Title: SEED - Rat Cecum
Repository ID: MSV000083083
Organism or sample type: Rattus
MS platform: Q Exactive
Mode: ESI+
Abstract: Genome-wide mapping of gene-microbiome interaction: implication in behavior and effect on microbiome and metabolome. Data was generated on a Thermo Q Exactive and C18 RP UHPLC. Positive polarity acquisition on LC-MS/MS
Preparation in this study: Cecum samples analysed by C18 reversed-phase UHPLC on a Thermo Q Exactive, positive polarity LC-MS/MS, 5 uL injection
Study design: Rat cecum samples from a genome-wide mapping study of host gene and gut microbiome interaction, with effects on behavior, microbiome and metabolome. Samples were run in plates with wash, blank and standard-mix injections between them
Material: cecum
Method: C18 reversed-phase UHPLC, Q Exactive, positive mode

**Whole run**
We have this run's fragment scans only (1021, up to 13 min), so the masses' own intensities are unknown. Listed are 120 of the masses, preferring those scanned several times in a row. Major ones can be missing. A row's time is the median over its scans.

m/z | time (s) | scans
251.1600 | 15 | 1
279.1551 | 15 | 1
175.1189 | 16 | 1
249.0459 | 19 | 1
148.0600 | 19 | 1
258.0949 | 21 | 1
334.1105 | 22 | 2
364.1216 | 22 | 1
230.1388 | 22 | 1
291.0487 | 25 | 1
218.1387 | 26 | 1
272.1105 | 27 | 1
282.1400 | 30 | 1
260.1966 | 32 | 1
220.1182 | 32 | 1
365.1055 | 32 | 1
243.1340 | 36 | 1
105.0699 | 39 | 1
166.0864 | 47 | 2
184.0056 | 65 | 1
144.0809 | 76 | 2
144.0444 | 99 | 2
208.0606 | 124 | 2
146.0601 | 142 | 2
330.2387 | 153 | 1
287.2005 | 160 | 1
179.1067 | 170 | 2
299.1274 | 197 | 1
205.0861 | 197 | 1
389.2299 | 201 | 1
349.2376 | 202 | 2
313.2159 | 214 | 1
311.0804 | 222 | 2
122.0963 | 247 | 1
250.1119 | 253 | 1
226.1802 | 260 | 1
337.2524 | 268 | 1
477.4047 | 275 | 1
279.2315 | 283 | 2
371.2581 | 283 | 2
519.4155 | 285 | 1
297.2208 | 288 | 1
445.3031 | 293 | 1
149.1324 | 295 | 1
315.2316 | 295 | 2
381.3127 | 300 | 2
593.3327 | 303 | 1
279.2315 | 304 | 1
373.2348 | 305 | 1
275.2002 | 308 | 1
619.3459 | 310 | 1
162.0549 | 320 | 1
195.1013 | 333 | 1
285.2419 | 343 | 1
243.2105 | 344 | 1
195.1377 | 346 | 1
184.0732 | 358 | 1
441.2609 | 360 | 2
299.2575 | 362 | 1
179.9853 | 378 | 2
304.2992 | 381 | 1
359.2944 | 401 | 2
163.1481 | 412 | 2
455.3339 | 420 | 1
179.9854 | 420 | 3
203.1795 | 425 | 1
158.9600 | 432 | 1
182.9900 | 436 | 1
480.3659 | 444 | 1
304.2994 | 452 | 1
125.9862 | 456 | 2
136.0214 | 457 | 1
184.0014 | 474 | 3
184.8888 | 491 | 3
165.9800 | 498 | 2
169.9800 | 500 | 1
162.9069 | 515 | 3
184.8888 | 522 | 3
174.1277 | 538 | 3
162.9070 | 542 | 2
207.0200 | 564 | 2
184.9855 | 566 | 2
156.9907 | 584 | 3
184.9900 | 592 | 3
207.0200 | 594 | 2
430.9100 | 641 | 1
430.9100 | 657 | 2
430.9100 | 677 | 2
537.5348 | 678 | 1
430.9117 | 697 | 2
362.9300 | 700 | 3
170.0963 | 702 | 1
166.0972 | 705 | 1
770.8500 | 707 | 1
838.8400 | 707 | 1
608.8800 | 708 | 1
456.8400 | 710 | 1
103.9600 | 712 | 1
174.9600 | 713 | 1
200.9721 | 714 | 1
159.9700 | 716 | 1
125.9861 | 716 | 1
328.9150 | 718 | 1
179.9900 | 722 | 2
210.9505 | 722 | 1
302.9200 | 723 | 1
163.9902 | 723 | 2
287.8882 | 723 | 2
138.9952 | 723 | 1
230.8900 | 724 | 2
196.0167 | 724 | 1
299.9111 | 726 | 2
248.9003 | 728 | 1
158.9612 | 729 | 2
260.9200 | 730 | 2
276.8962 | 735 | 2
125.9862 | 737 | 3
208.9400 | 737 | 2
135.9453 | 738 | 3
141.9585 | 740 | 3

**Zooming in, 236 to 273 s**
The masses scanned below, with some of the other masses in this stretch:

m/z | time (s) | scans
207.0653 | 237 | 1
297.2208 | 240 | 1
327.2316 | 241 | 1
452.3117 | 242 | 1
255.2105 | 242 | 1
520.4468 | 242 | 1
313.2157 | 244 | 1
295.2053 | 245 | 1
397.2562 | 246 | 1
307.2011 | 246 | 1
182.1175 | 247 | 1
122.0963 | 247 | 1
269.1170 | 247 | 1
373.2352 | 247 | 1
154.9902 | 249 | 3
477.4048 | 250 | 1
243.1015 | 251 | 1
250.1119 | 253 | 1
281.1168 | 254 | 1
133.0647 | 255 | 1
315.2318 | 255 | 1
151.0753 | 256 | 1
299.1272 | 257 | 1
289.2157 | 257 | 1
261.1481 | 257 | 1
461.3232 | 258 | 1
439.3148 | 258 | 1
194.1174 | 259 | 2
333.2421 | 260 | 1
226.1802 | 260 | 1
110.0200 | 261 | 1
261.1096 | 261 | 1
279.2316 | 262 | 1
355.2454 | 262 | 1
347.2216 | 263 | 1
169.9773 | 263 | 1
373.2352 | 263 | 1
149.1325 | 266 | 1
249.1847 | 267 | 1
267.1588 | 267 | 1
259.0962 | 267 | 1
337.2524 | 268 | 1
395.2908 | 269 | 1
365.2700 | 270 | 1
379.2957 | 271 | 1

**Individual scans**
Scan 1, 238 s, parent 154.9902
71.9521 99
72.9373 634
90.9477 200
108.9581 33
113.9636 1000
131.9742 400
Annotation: Likely inorganic or metal-containing ion.

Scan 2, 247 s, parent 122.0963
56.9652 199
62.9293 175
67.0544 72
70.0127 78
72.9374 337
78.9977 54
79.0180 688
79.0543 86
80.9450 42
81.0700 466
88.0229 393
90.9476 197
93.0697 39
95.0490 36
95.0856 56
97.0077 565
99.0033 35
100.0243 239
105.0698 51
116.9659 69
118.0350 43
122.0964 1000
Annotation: Ion formula C8H12N+; adduct and structure open. A better scan would help confirm this.

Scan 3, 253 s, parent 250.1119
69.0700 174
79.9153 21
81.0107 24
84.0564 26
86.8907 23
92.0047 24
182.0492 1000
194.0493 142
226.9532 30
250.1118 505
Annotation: Tentatively N-(3-methylbut-2-enyl)-2-methylsulfanyl-7H-purin-6-amine, CSc1nc(NCC=C(C)C)c2[nH]cnc2n1 (C11H15N5S, [M+H]+).
Candidates for C11H15N5S [M+H]+, with the chance of each:
N-(3-methylbut-2-enyl)-2-methylsulfanyl-7H-purin-6-amine, CSc1nc(NCC=C(C)C)c2[nH]cnc2n1 0.61
something else 0.39
Assigned peaks:
250.1118: C11H16N5S+ (precursor)
194.0493: C7H8N5S+
182.0492: C6H8N5S+
69.0700: C5H9+

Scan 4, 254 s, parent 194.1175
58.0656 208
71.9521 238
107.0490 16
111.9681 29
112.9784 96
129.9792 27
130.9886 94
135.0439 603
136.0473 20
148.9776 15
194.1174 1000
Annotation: Likely formula C11H16NO2 ([M]+, ion C11H16NO2+).
Candidates for C11H16NO2 [M]+, with the chance of each:
(4-carboxyphenyl)methyl-trimethylazanium, C[N+](C)(C)Cc1ccc(C(=O)O)cc1 0.48
(3-carboxyphenyl)methyl-trimethylazanium, C[N+](C)(C)Cc1cccc(C(=O)O)c1 0.03
something else 0.49
Assigned peaks:
194.1174: C11H16NO2+ (precursor)
135.0439: C8H7O2+
58.0656: C3H8N+

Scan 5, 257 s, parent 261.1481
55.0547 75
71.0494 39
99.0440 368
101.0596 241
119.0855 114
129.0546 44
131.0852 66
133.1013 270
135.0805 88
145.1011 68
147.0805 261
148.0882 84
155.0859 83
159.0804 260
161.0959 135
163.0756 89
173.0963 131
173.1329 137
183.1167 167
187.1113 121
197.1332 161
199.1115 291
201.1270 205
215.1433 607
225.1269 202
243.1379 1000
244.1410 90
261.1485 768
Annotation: Likely formula C16H20O3 ([M+H]+, ion C16H21O3+).
Candidates, with the chance of each:
CC(O)C=CC1C=CC(=O)C1=CCCCCCC(=O)O as [M+H-H2O]+ 0.07
CC=CCC1C=CC(=O)C1=CCC1CCCC(=O)O1 as [M+H]+ 0.05
something else 0.88
Assigned peaks:
261.1485: C16H21O3+ (precursor)
243.1379: C16H19O2+
225.1269: C16H17O+
215.1433: C15H19O+
201.1270: C14H17O+
199.1115: C14H15O+
197.1332: C15H17+
187.1113: C13H15O+
183.1167: C14H15+
173.1329: C13H17+
173.0963: C12H13O+
163.0756: C10H11O2+
161.0959: C11H13O+
159.0804: C11H11O+
155.0859: C12H11+
147.0805: C10H11O+
145.1011: C11H13+
135.0805: C9H11O+
133.1013: C10H13+
131.0852: C10H11+
129.0546: C6H9O3+
119.0855: C9H11+
101.0596: C5H9O2+
99.0440: C5H7O2+
55.0547: C4H7+

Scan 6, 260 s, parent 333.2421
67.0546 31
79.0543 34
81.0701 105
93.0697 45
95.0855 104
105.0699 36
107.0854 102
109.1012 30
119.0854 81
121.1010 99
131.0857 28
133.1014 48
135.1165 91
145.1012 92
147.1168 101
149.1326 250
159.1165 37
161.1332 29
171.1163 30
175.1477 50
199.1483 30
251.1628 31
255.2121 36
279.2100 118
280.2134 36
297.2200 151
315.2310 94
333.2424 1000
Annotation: Likely formula C21H32O3 ([M+H]+, ion C21H33O3+).
Candidates for C21H32O3 [M+H]+, with the chance of each:
5beta-dihydrodeoxycorticosterone, CC12CCC(=O)CC1CCC1C2CCC2(C)C(C(=O)CO)CCC12 0.24
Alfaxalone, CC(=O)C1CCC2C3CCC4CC(O)CCC4(C)C3C(=O)CC12C 0.11
CC1CCC2C(C1)C(=O)CC1C2CCC2(C)C(C(=O)CO)CCC12 0.04
CC12CC3OC3CC1CCC1C2CCC2(C)C(C(=O)CO)CCC12 0.03
something else 0.58
Assigned peaks:
333.2424: C21H33O3+ (precursor)
315.2310: C21H31O2+
279.2100: C21H27+
199.1483: C15H19+
175.1477: C13H19+
171.1163: C13H15+
161.1332: C12H17+
159.1165: C12H15+
149.1326: C11H17+
147.1168: C11H15+
145.1012: C11H13+
135.1165: C10H15+
133.1014: C10H13+
131.0857: C10H11+
121.1010: C9H13+
119.0854: C9H11+
109.1012: C8H13+
107.0854: C8H11+
105.0699: C8H9+
95.0855: C7H11+
93.0697: C7H9+
81.0701: C6H9+
79.0543: C6H7+
67.0546: C5H7+

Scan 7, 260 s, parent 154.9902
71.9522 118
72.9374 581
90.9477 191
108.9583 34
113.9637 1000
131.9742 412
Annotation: Likely inorganic or metal-containing ion.

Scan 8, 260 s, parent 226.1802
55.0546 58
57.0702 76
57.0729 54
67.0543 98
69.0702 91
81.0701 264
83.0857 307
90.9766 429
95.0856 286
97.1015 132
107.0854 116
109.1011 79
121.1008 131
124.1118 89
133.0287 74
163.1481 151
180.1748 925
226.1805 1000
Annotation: Ion formula C13H24NO2+; adduct and structure open.
Assigned peaks:
226.1805: C13H24NO2+ (precursor)
180.1748: C12H22N+
163.1481: C12H19+
124.1118: C8H14N+
121.1008: C9H13+
109.1011: C8H13+
107.0854: C8H11+
97.1015: C7H13+
95.0856: C7H11+
83.0857: C6H11+
81.0701: C6H9+
69.0702: C5H9+
67.0543: C5H7+
57.0702: C4H9+
55.0546: C4H7+

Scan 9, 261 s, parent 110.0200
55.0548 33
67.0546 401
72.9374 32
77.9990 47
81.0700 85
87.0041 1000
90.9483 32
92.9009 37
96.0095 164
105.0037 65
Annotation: Likely inorganic or metal-containing ion. A better scan would help confirm this.

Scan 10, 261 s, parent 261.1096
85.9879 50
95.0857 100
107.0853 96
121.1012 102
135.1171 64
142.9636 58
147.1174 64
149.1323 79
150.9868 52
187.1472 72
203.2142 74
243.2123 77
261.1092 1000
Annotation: Likely formula C13H18O4 ([M+Na]+, ion C13H18NaO4+). A better scan would help confirm this.
Assigned peaks:
261.1092: C13H18NaO4+ (precursor)
149.1323: C11H17+
147.1174: C11H15+
135.1171: C10H15+
121.1012: C9H13+
107.0853: C8H11+
95.0857: C7H11+

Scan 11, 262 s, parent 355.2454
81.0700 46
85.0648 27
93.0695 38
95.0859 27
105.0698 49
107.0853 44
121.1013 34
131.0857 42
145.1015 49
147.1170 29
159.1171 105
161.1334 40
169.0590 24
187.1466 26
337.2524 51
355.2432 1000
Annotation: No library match. No formula scored well. Fragments with one fitting formula: 159.1171 C12H15+, 147.1170 C11H15+, 145.1015 C11H13+, 131.0857 C10H11+, 121.1013 C9H13+, 107.0853 C8H11+, 105.0698 C8H9+, 95.0859 C7H11+, 93.0695 C7H9+, 85.0648 C5H9O+, 81.0700 C6H9+.

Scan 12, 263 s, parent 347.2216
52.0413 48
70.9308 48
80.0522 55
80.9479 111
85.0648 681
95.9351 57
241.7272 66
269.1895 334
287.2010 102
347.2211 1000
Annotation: Likely formula C21H30O4 ([M+H]+, ion C21H31O4+).
Candidates for C21H30O4 [M+H]+, with the chance of each:
CC(=O)C1CCC2C3=CC(=O)C4CC(O)C(O)CC4(C)C3CCC12C 0.05
CC(=O)C1CCC2C3C(=O)C=C4CC(O)CCC4(C)C3C(O)CC12C 0.05
6beta,11alpha-Dihydroxyprogesterone, CC(=O)C1CCC2C3CC(O)C4=CC(=O)CCC4(C)C3C(O)CC12C 0.05
CC(=O)C1CCC2C3CC(O)C4=CC(=O)CCC4(C)C3(O)CCC12C 0.05
CC(=O)C1CCC2C3CC(O)C4=CC(=O)CC(O)C4(C)C3CCC12C 0.03
something else 0.77
Assigned peaks:
347.2211: C21H31O4+ (precursor)
287.2010: C19H27O2+
269.1895: C19H25O+
85.0648: C5H9O+

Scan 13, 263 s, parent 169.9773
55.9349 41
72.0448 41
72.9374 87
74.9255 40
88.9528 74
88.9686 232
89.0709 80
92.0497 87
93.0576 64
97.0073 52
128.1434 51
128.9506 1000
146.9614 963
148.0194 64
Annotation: Likely inorganic or metal-containing ion.

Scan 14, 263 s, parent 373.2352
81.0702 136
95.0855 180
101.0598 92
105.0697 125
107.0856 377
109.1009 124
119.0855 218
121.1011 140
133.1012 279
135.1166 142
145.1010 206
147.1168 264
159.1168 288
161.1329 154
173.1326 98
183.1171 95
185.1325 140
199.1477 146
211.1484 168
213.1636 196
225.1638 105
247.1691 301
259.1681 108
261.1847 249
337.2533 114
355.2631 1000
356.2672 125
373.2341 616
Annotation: Best ion formula, uncertain: C21H34NaO4+. A better scan would help confirm this.
Assigned peaks:
373.2341: C21H34NaO4+ (precursor)
261.1847: C17H25O2+
247.1691: C16H23O2+
213.1636: C16H21+
199.1477: C15H19+
185.1325: C14H17+
183.1171: C14H15+
173.1326: C13H17+
161.1329: C12H17+
159.1168: C12H15+
147.1168: C11H15+
145.1010: C11H13+
135.1166: C10H15+
133.1012: C10H13+
121.1011: C9H13+
119.0855: C9H11+
109.1009: C8H13+
107.0856: C8H11+
105.0697: C8H9+
101.0598: C5H9O2+
95.0855: C7H11+
81.0702: C6H9+

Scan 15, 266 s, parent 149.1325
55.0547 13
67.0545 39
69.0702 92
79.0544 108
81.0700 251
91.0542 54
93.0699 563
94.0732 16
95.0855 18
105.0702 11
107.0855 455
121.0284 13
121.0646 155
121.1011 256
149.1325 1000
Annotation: Ion formula C11H17+; adduct and structure open.
Assigned peaks:
149.1325: C11H17+ (precursor)
121.1011: C9H13+
107.0855: C8H11+
93.0699: C7H9+
91.0542: C7H7+
81.0700: C6H9+
79.0544: C6H7+
69.0702: C5H9+
67.0545: C5H7+

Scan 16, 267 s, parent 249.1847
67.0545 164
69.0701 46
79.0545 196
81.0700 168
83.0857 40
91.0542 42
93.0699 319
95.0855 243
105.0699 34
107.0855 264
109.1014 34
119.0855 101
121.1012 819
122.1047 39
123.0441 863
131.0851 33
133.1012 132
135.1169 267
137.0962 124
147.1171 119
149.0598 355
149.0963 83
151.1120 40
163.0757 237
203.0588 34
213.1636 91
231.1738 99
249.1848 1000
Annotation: Ion formula C16H25O2+; adduct and structure open.
Assigned peaks:
249.1848: C16H25O2+ (precursor)
231.1738: C16H23O+
213.1636: C16H21+
163.0757: C10H11O2+
151.1120: C10H15O+
149.0963: C10H13O+
149.0598: C9H9O2+
147.1171: C11H15+
137.0962: C9H13O+
135.1169: C10H15+
133.1012: C10H13+
123.0441: C7H7O2+
121.1012: C9H13+
119.0855: C9H11+
107.0855: C8H11+
95.0855: C7H11+
93.0699: C7H9+
91.0542: C7H7+
83.0857: C6H11+
81.0700: C6H9+
79.0545: C6H7+
69.0701: C5H9+
67.0545: C5H7+

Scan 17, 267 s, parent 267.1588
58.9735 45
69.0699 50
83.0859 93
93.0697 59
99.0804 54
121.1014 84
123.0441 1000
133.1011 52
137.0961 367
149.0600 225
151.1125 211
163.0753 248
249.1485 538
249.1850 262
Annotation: Ion formula C15H23O4+; adduct and structure open.
Assigned peaks:
249.1485: C15H21O3+
163.0753: C10H11O2+
151.1125: C10H15O+
149.0600: C9H9O2+
137.0961: C9H13O+
133.1011: C10H13+
123.0441: C7H7O2+
121.1014: C9H13+
99.0804: C6H11O+
93.0697: C7H9+
83.0859: C6H11+
69.0699: C5H9+

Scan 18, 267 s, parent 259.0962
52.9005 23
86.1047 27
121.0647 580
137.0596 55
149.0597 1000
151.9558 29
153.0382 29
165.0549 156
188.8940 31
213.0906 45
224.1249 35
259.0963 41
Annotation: Ion formula C15H15O4+; adduct and structure open. Class: Stilbenes.
Assigned peaks:
259.0963: C15H15O4+ (precursor)
213.0906: C14H13O2+
165.0549: C9H9O3+
149.0597: C9H9O2+
137.0596: C8H9O2+
121.0647: C8H9O+

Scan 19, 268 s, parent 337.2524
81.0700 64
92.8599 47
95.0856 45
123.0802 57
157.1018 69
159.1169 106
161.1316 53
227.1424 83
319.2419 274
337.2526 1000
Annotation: Best ion formula, uncertain: C24H33O+.
Assigned peaks:
337.2526: C24H33O+ (precursor)
319.2419: C24H31+
227.1424: C16H19O+
161.1316: C12H17+
159.1169: C12H15+
157.1018: C12H13+
123.0802: C8H11O+
95.0856: C7H11+
81.0700: C6H9+

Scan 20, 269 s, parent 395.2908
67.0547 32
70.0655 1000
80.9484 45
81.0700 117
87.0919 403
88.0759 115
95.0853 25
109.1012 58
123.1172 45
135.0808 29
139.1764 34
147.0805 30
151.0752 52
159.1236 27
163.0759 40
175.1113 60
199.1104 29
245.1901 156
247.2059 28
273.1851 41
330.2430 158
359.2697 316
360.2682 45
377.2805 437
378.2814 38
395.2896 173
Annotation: Likely formula C22H38N2O4 ([M+H]+, ion C22H39N2O4+).
Assigned peaks:
395.2896: C22H39N2O4+ (precursor)
377.2805: C22H37N2O3+
359.2697: C22H35N2O2+
330.2430: C21H32NO2+
245.1901: C17H25O+
175.1113: C12H15O+
151.0752: C9H11O2+
123.1172: C9H15+
109.1012: C8H13+
88.0759: C4H10NO+
87.0919: C4H11N2+
81.0700: C6H9+
70.0655: C4H8N+

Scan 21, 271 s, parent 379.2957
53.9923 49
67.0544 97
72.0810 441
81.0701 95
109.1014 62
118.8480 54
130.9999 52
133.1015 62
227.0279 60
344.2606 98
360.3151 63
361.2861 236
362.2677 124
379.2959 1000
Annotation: Ion formula C22H39N2O3+; adduct and structure open.
Assigned peaks:
379.2959: C22H39N2O3+ (precursor)
362.2677: C22H36NO3+
361.2861: C22H37N2O2+
133.1015: C10H13+
109.1014: C8H13+
81.0701: C6H9+
72.0810: C4H10N+
67.0544: C5H7+

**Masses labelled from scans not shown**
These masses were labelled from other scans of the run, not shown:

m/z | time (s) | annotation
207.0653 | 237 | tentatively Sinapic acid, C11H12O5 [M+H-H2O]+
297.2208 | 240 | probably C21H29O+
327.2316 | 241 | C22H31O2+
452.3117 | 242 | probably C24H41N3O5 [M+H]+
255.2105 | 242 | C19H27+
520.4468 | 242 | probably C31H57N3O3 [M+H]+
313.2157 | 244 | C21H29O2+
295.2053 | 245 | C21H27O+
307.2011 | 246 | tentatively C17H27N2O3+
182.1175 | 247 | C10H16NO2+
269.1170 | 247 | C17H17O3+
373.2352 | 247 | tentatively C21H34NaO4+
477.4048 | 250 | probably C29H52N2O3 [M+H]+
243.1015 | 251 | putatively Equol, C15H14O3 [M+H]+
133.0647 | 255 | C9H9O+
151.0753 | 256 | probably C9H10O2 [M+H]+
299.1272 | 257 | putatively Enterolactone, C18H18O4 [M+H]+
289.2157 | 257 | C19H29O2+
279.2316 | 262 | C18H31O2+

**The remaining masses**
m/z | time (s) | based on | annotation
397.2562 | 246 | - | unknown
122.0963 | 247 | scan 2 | probably C8H12N+
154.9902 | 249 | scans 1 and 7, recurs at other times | probably an inorganic or metal-containing ion (perhaps background, or a peak's tail)
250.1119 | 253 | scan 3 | tentatively N-(3-methylbut-2-enyl)-2-methylsulfanyl-7H-purin-6-amine, C11H15N5S [M+H]+
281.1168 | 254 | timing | probably [M+H-H2O]+ of the molecule that gives 299.1272 (putatively Enterolactone)
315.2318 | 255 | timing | probably [M+H-H2O]+ of the molecule that gives 333.2421 (C21H32O3)
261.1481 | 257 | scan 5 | probably C16H20O3 [M+H]+
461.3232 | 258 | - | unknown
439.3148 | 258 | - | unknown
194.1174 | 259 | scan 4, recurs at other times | probably C11H16NO2 [M]+ (perhaps background, or a peak's tail)
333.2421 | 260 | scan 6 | probably C21H32O3 [M+H]+
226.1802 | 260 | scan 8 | C13H24NO2+
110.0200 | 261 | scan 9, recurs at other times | probably an inorganic or metal-containing ion (perhaps background, or a peak's tail)
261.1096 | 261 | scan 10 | probably C13H18O4 [M+Na]+
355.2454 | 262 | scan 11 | unknown
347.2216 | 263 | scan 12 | probably C21H30O4 [M+H]+
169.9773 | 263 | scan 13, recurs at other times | probably an inorganic or metal-containing ion (perhaps background, or a peak's tail)
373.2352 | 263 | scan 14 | tentatively C21H34NaO4+
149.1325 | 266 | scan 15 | C11H17+
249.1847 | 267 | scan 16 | C16H25O2+
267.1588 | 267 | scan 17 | C15H23O4+
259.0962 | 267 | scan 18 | C15H15O4+
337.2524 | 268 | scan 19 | tentatively C24H33O+
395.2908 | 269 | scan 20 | probably C22H38N2O4 [M+H]+
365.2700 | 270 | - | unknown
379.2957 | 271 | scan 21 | C22H39N2O3+

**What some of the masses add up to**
- At 257 s, 2 masses probably come from one molecule, putatively Enterolactone (C18H18O4): 299.1272 [M+H]+ and 281.1168 [M+H-H2O]+.
- At 260 s, 2 masses probably come from one molecule, C21H32O3: 333.2421 [M+H]+ and 315.2318 [M+H-H2O]+.